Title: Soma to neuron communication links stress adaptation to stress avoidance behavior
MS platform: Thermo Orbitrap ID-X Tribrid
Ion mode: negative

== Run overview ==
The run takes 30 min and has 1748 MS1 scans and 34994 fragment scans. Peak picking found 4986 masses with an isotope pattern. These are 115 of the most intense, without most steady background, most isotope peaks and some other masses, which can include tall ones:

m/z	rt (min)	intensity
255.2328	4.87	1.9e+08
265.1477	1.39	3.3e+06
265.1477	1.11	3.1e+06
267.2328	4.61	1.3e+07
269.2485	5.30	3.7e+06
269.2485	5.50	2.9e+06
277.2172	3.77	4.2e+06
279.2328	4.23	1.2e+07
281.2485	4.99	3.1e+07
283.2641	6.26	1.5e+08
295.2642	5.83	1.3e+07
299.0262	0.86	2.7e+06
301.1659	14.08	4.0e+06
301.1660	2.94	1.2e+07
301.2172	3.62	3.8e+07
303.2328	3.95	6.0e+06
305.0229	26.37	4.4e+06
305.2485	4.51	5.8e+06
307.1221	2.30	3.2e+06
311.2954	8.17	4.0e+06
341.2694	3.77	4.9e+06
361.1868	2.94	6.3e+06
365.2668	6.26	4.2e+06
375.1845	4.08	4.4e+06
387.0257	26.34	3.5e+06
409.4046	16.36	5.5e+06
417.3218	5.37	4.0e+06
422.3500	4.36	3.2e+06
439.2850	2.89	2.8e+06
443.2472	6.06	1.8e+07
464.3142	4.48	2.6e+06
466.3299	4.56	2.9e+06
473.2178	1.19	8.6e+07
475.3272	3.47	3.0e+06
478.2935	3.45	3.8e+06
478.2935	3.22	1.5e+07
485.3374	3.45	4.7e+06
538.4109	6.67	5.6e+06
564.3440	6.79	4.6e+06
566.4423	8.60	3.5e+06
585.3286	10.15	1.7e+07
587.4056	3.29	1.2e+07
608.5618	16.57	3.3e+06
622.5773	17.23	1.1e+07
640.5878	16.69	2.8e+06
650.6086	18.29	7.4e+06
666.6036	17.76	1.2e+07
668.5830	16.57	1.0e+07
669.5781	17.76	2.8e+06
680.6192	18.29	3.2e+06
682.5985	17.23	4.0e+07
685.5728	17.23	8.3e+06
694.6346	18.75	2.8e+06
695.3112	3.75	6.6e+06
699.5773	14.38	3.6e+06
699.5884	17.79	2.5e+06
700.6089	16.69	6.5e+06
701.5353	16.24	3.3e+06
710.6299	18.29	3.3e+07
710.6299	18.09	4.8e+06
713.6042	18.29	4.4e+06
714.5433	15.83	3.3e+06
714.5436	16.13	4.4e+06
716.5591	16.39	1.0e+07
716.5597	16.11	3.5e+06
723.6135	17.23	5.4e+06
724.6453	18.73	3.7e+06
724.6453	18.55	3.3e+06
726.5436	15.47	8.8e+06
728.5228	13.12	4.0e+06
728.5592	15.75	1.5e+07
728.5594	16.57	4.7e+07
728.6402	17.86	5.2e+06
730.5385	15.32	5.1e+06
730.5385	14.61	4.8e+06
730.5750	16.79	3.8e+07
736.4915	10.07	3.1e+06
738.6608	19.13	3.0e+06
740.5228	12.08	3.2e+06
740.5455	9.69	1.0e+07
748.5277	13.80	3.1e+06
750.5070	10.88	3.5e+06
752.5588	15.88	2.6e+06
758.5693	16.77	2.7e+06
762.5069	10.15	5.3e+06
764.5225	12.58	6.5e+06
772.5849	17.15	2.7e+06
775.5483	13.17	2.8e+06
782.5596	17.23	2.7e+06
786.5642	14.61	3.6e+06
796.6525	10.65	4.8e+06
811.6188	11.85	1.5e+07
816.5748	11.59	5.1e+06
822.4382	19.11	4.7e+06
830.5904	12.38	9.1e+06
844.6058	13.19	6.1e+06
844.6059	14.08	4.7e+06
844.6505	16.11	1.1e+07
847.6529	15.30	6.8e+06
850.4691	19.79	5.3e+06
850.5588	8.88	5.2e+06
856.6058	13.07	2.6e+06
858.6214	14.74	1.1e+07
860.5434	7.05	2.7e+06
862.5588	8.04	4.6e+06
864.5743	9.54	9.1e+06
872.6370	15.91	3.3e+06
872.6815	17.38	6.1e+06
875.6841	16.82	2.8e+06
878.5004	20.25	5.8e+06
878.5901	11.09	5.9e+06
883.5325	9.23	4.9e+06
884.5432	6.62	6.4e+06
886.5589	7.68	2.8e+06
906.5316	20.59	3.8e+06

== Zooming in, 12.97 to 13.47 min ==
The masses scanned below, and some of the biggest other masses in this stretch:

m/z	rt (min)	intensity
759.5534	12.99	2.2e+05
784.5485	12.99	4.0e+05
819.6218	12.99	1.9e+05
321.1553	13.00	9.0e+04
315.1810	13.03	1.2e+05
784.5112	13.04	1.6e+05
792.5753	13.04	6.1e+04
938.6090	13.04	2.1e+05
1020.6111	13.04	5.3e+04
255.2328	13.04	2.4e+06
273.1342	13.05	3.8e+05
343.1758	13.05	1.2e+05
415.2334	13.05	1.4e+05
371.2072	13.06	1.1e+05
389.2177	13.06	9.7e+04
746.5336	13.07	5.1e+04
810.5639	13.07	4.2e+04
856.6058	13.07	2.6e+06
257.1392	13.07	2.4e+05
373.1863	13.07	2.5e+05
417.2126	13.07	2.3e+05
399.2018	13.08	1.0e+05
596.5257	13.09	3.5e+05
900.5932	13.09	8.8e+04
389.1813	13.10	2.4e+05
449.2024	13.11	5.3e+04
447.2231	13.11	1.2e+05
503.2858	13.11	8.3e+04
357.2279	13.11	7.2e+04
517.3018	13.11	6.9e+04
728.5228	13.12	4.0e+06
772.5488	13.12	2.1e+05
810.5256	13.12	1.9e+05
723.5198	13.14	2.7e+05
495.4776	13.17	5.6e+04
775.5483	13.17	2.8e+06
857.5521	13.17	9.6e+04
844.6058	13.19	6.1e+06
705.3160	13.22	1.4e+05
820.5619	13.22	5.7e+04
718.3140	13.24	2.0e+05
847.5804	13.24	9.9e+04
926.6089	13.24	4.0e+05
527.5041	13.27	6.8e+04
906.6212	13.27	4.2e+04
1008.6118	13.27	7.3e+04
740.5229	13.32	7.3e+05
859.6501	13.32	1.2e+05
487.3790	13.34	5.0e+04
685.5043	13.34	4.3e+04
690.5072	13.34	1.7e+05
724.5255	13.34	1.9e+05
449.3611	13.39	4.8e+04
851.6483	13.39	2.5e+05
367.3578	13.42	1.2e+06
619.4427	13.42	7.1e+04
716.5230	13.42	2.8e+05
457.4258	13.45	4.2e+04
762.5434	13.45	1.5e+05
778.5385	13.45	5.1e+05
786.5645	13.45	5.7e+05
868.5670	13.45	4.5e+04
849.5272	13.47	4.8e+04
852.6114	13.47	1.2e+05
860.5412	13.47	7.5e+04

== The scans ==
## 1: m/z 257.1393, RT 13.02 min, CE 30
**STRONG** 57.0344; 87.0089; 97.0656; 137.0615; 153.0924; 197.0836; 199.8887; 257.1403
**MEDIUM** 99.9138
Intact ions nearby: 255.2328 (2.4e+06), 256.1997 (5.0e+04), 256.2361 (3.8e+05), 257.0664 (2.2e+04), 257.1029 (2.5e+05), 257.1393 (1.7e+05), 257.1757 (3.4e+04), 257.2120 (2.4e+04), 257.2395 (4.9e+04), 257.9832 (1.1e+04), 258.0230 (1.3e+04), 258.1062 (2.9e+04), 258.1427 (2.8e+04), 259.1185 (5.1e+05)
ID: The ion is C13H21O5-. (p = 1.00).
Peaks: 57.0344: C3H5O- | 87.0089: C3H3O3- | 97.0656: C6H9O- | 137.0615: C8H9O2- | 153.0924: C9H13O2- | 257.1403: C13H21O5- (precursor)

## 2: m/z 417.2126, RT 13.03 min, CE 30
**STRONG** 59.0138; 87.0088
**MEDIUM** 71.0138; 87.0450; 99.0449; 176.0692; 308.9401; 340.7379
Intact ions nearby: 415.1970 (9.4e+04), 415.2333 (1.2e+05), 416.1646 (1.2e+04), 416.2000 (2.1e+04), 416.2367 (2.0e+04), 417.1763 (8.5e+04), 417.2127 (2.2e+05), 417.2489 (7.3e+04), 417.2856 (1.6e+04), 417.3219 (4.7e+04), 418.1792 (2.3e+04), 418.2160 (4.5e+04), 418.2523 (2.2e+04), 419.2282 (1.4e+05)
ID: Best ion formula, uncertain: C20H33O9-. (p = 0.73).
Peaks: 59.0138: C2H3O2- | 71.0138: C3H3O2- | 87.0088: C3H3O3- | 87.0450: C4H7O2- | 99.0449: C5H7O2-

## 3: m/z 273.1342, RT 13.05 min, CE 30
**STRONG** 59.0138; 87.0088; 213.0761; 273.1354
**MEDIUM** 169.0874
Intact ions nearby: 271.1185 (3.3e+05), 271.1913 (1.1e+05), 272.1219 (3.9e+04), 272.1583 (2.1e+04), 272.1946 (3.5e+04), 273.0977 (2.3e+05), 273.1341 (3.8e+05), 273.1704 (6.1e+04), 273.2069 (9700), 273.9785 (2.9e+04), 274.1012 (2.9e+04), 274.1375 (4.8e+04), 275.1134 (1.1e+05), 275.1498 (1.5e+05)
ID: The ion is C13H21O6-. (p = 1.00).
Peaks: 59.0138: C2H3O2- | 87.0088: C3H3O3- | 169.0874: C9H13O3- | 213.0761: C10H13O5- (C3H8O lost) | 273.1354: C13H21O6- (precursor)

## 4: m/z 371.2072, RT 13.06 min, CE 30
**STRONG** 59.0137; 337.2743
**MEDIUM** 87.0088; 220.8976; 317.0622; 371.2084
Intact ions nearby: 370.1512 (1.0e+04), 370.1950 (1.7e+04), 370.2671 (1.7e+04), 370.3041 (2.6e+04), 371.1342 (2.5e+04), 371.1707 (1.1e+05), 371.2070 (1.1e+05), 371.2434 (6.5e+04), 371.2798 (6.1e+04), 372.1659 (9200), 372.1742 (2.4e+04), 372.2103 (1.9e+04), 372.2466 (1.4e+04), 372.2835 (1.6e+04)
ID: The ion is C19H31O7-. (p = 0.90).
Peaks: 59.0137: C2H3O2- | 87.0088: C3H3O3- | 371.2084: C19H31O7- (precursor)

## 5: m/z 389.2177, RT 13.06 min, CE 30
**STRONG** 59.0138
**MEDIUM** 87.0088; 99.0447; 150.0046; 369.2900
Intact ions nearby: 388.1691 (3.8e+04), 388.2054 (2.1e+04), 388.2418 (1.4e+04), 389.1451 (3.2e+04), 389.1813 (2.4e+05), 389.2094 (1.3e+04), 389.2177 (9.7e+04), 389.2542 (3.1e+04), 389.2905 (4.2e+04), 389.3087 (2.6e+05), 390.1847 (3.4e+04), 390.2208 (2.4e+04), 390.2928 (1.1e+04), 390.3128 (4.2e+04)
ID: The ion is C19H33O8-. (p = 0.95).
Peaks: 59.0138: C2H3O2- | 87.0088: C3H3O3- | 99.0447: C5H7O2-

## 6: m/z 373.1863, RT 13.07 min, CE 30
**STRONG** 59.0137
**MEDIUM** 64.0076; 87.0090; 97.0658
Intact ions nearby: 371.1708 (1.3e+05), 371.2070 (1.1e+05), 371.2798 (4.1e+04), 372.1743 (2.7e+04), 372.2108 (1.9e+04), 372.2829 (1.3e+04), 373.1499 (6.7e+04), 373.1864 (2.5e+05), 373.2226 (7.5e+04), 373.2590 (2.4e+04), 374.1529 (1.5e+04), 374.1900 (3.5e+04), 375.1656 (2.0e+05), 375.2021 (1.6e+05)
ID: The ion is C18H29O8-. (p = 0.98).
Peaks: 59.0137: C2H3O2- | 87.0090: C3H3O3- | 97.0658: C6H9O-

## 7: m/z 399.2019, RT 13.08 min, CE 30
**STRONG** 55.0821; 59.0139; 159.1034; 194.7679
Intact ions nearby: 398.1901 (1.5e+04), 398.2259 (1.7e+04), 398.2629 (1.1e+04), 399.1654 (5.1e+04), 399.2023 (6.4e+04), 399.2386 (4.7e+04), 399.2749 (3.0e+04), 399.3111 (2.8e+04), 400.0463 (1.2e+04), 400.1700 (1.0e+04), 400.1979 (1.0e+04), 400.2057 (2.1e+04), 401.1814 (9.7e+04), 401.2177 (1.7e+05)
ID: The ion is C20H31O8-. (p = 0.90).
Peaks: 59.0139: C2H3O2- | 159.1034: C8H15O3-

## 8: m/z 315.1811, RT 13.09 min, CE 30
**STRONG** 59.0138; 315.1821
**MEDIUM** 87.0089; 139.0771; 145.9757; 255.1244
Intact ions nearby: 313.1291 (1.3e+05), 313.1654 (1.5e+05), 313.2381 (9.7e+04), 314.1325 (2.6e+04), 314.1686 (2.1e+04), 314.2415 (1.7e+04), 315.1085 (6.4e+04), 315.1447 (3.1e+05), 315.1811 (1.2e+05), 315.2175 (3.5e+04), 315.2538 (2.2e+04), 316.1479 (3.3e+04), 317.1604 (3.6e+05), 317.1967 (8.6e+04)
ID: The ion is C16H27O6-. (p = 0.99).
Peaks: 59.0138: C2H3O2- | 87.0089: C3H3O3- | 139.0771: C8H11O2- | 255.1244: C13H19O5- (C3H8O lost) | 315.1821: C16H27O6- (precursor)

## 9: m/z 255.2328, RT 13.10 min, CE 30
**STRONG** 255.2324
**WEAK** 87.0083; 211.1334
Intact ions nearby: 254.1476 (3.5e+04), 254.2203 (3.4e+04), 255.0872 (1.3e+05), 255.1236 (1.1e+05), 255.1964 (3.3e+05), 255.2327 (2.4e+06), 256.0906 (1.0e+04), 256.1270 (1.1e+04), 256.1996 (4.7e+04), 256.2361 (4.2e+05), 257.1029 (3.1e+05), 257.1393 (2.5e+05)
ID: Best ion formula, uncertain: C16H31O2-. A better scan would help confirm this.

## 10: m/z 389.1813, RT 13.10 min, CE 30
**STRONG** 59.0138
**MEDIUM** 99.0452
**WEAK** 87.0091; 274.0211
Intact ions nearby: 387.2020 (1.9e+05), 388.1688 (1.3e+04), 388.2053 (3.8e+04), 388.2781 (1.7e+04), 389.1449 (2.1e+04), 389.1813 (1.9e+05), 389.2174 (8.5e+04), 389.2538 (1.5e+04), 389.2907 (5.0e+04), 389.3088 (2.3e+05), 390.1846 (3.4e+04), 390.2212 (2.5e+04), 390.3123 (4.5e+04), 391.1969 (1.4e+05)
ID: The ion is C18H29O9-. (p = 0.98).
Peaks: 59.0138: C2H3O2- | 87.0091: C3H3O3- | 99.0452: C5H7O2-

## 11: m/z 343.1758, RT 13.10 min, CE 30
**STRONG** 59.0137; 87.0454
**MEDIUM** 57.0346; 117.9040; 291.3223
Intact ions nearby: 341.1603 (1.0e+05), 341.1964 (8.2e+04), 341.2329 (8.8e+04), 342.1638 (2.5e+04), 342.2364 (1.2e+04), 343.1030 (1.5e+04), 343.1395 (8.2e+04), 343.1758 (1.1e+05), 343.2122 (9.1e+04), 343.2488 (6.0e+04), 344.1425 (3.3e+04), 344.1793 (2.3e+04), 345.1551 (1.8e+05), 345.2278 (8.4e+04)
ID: The ion is C17H27O7-. (p = 0.95).
Peaks: 57.0346: C3H5O- | 59.0137: C2H3O2- | 87.0454: C4H7O2-

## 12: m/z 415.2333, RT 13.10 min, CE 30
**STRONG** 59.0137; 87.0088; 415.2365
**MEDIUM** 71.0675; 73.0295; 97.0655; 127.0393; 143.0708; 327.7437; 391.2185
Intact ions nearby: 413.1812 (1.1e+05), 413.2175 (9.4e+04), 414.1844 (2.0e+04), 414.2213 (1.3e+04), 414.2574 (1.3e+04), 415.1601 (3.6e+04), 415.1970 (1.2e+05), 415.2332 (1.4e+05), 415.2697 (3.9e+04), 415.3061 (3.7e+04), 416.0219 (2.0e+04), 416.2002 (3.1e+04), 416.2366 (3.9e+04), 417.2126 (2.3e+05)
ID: The ion is C21H35O8-. (p = 0.98).
Peaks: 59.0137: C2H3O2- | 73.0295: C3H5O2- | 87.0088: C3H3O3- | 97.0655: C6H9O- | 127.0393: C6H7O3- | 143.0708: C7H11O3- | 415.2365: C21H35O8- (precursor)

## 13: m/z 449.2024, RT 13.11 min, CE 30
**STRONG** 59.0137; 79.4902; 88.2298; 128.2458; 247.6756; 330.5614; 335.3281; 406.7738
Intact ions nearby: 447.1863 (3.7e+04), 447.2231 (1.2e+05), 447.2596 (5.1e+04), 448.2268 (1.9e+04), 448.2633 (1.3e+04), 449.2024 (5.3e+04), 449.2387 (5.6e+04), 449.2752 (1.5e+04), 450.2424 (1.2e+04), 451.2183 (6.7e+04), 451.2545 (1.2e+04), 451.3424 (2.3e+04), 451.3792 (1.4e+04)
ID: The ion is C20H33O11-. This ion alone may not settle the call. Much of the strong signal is not assigned to this ion. The spectrum may be mixed.

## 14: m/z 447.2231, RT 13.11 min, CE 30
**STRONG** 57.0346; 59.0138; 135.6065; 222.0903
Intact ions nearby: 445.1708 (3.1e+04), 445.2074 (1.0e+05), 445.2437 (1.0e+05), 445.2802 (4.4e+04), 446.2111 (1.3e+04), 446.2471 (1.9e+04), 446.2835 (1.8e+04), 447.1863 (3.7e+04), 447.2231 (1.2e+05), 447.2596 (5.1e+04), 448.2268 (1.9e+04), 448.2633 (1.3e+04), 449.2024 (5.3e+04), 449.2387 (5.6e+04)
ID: Best ion formula, uncertain: C21H35O10-. (p = 0.68).
Peaks: 57.0346: C3H5O- | 59.0138: C2H3O2- | 222.0903: C12H14O4-•

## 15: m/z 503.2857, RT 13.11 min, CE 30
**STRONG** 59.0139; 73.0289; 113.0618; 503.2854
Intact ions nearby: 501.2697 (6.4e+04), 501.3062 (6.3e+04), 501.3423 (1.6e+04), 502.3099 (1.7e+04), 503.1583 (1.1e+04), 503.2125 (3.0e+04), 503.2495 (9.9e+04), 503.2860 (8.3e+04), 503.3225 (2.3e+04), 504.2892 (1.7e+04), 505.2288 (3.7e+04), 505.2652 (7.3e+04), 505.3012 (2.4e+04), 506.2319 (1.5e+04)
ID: Best ion formula, uncertain: C25H43O10-. This ion alone may not settle the call. (p = 0.82) The spectrum may be mixed.
Peaks: 59.0139: C2H3O2- | 73.0289: C3H5O2- | 113.0618: C6H9O2- | 503.2854: C25H43O10- (precursor)

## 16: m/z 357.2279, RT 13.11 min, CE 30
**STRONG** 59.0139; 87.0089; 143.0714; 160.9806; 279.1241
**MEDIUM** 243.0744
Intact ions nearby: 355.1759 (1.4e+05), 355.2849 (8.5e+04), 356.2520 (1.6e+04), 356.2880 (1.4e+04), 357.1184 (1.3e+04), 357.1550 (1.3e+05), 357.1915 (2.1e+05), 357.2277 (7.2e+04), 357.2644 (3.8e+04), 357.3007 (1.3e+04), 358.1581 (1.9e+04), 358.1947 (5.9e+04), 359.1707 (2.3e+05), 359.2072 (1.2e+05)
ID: Best ion formula, uncertain: C19H33O6-. (p = 0.64) The spectrum may be mixed.
Peaks: 59.0139: C2H3O2- | 87.0089: C3H3O3- | 143.0714: C7H11O3-

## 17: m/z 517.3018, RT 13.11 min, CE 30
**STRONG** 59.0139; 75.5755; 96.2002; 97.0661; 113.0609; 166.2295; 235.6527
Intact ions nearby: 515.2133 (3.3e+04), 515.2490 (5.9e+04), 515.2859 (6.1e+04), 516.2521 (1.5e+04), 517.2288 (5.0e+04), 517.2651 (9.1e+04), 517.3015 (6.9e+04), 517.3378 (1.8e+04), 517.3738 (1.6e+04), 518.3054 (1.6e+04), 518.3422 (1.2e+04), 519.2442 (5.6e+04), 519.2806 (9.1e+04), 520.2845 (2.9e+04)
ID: Best ion formula, uncertain: C26H45O10-. This ion alone may not settle the call. (p = 0.59) The spectrum may be mixed.
Peaks: 59.0139: C2H3O2- | 97.0661: C6H9O- | 113.0609: C6H9O2-

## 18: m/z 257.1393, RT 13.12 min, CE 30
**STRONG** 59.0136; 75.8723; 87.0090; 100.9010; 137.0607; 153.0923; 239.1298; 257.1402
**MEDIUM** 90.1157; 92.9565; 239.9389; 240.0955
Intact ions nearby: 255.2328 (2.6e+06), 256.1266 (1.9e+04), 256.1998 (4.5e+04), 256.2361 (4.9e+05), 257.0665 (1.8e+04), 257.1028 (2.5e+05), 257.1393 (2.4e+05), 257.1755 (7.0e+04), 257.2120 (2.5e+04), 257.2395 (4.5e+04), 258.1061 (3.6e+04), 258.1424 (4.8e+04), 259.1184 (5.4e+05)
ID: Best ion formula, uncertain: C13H21O5-. (p = 0.85) The spectrum may be mixed.
Peaks: 59.0136: C2H3O2- | 87.0090: C3H3O3- | 137.0607: C8H9O2- | 153.0923: C9H13O2- | 239.1298: C13H19O4- (H2O lost) | 257.1402: C13H21O5- (precursor)

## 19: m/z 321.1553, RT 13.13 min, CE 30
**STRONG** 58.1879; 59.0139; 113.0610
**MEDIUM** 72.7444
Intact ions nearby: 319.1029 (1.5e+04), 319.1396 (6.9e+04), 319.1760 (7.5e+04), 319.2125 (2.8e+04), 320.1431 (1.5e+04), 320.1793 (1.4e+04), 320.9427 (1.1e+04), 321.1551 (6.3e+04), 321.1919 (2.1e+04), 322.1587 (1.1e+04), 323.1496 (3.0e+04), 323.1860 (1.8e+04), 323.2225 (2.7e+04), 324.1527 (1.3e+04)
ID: Best ion formula, uncertain: C14H25O8-. A better scan would help confirm this. (p = 0.87).
Peaks: 59.0139: C2H3O2- | 113.0610: C6H9O2-

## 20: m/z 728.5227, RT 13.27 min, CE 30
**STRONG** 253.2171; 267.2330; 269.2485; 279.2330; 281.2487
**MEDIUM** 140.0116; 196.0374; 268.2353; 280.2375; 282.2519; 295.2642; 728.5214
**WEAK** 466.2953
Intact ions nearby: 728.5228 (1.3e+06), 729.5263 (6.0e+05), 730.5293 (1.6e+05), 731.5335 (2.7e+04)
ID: Fragments are those of a phosphatidylethanolamine. Mass fits PE 35:2, C40H76NO8P, as [M-H]-.
Peaks: 140.0116: C2H7NO4P- | 196.0374: C5H11NO5P- | 253.2171: C16H29O2- | 267.2330: C17H31O2- | 269.2485: C17H33O2- | 279.2330: C18H31O2- | 281.2487: C18H33O2- | 295.2642: C19H35O2- | 728.5214: C40H75NO8P- (precursor)

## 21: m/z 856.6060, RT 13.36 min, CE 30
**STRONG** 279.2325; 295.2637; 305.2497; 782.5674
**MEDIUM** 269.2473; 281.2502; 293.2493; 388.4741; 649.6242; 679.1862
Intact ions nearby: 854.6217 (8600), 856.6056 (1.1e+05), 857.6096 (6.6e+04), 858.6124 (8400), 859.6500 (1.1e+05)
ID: [M+CH3COO]- of PC 37:3, C45H84NO8P (rule-based lipid annotation). Sum composition; the individual chains are not resolved.
Peaks: 279.2325: C18H31O2- | 293.2493: C19H33O2- | 295.2637: C19H35O2-

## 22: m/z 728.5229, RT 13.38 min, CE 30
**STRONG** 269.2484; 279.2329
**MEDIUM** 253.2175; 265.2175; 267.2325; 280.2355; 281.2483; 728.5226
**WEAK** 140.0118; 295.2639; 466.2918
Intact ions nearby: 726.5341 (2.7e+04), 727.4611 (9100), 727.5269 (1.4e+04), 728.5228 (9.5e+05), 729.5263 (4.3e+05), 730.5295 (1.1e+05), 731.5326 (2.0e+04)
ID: phosphatidylethanolamine; PE 17:0_18:2; C40H76NO8P; [M-H]-. Chain lengths come from the fragments; sn-positions and double-bond positions are open.
Peaks: 140.0118: C2H7NO4P- | 253.2175: C16H29O2- | 265.2175: C17H29O2- | 267.2325: C17H31O2- | 269.2484: C17H33O2- | 279.2329: C18H31O2- | 281.2483: C18H33O2- | 728.5226: C40H75NO8P- (precursor)

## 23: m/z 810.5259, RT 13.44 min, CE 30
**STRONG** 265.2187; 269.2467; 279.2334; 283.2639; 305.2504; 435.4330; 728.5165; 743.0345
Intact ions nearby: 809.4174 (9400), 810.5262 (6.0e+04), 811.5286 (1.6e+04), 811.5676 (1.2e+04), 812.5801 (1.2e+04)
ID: Comes out with scan 20, and together they fit one molecule, C40H76NO8P, as [M-H]- there and [M-H+CH3COONa]- here. So this ion is probably C42H78NNaO10P-.

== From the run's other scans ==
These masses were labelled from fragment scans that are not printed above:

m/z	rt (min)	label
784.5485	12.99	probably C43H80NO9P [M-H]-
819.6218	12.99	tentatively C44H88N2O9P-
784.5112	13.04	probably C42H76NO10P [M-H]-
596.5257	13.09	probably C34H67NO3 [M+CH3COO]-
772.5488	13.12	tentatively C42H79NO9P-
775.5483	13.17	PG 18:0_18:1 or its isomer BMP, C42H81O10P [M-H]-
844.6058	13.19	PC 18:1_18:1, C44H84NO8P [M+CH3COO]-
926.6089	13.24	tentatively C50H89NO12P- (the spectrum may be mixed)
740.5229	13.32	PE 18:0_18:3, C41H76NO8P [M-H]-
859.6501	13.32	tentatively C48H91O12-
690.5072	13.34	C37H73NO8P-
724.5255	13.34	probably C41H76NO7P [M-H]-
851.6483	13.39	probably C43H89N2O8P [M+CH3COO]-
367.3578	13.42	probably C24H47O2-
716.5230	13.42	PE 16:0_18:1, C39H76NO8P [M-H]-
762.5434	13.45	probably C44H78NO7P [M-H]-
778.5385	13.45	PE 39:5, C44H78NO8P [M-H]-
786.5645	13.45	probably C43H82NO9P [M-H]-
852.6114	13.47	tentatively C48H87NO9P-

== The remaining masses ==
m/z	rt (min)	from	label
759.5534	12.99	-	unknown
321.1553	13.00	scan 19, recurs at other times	tentatively C14H25O8- (perhaps background, or a peak's tail)
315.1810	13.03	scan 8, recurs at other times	C16H27O6- (perhaps background, or a peak's tail)
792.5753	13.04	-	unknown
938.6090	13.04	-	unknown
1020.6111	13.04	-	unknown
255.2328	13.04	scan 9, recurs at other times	tentatively C16H31O2- (perhaps background, or a peak's tail)
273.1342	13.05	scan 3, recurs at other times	C13H21O6- (perhaps background, or a peak's tail)
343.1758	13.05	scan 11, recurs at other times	C17H27O7- (perhaps background, or a peak's tail)
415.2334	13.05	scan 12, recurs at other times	C21H35O8- (perhaps background, or a peak's tail)
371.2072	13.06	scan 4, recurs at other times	C19H31O7- (perhaps background, or a peak's tail)
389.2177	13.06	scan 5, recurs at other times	C19H33O8- (perhaps background, or a peak's tail)
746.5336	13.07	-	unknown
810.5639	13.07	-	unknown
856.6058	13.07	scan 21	PC 37:3, C45H84NO8P [M+CH3COO]-
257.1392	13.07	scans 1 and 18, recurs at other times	C13H21O5- (perhaps background, or a peak's tail)
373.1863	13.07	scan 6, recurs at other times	C18H29O8- (perhaps background, or a peak's tail)
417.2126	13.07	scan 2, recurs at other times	tentatively C20H33O9- (perhaps background, or a peak's tail)
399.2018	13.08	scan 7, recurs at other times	C20H31O8- (perhaps background, or a peak's tail)
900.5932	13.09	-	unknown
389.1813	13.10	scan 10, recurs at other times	C18H29O9- (perhaps background, or a peak's tail)
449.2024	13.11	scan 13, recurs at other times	probably C20H33O11- (the spectrum may be mixed) (perhaps background, or a peak's tail)
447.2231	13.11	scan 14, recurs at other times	tentatively C21H35O10- (perhaps background, or a peak's tail)
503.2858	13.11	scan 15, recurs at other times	tentatively C25H43O10- (the spectrum may be mixed) (perhaps background, or a peak's tail)
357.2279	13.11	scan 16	tentatively C19H33O6- (the spectrum may be mixed)
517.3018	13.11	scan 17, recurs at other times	tentatively C26H45O10- (the spectrum may be mixed) (perhaps background, or a peak's tail)
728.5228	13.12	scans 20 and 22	PE 35:2, C40H76NO8P [M-H]-
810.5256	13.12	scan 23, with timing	probably [M-H+CH3COONa]- of the molecule that gives 728.5228 (PE 35:2)
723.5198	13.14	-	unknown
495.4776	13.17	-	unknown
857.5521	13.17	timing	probably [M-H+CH3COONa]- of the molecule that gives 775.5483 (PG 18:0_18:1 or its isomer BMP)
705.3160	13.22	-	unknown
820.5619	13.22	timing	probably [M+Cl]- of the molecule that gives 844.6058 (PC 18:1_18:1)
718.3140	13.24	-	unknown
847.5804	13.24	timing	probably [M+NO3]- of the molecule that gives 844.6058 (PC 18:1_18:1)
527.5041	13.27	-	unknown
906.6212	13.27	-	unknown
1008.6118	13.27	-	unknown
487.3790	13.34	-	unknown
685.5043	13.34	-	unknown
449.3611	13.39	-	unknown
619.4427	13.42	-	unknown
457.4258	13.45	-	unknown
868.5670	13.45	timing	probably [M-H+CH3COONa]- of the molecule that gives 786.5645 (C43H82NO9P)
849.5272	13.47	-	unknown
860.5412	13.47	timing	probably [M-H+CH3COONa]- of the molecule that gives 778.5385 (PE 39:5)

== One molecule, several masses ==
- At 13.12 min, 2 masses probably come from one molecule, PE 35:2 (C40H76NO8P): 728.5228 [M-H]- and 810.5256 [M-H+CH3COONa]-.
- At 13.17 min, 2 masses probably come from one molecule, PG 18:0_18:1 or its isomer BMP (C42H81O10P): 775.5483 [M-H]- and 857.5521 [M-H+CH3COONa]-.
- At 13.19 min, 3 masses probably come from one molecule, PC 18:1_18:1 (C44H84NO8P): 844.6058 [M+CH3COO]-, 820.5619 [M+Cl]- and 847.5804 [M+NO3]-.
- At 13.45 min, 2 masses probably come from one molecule, PE 39:5 (C44H78NO8P): 778.5385 [M-H]- and 860.5412 [M-H+CH3COONa]-.
- At 13.45 min, 2 masses probably come from one molecule, C43H82NO9P: 786.5645 [M-H]- and 868.5670 [M-H+CH3COONa]-.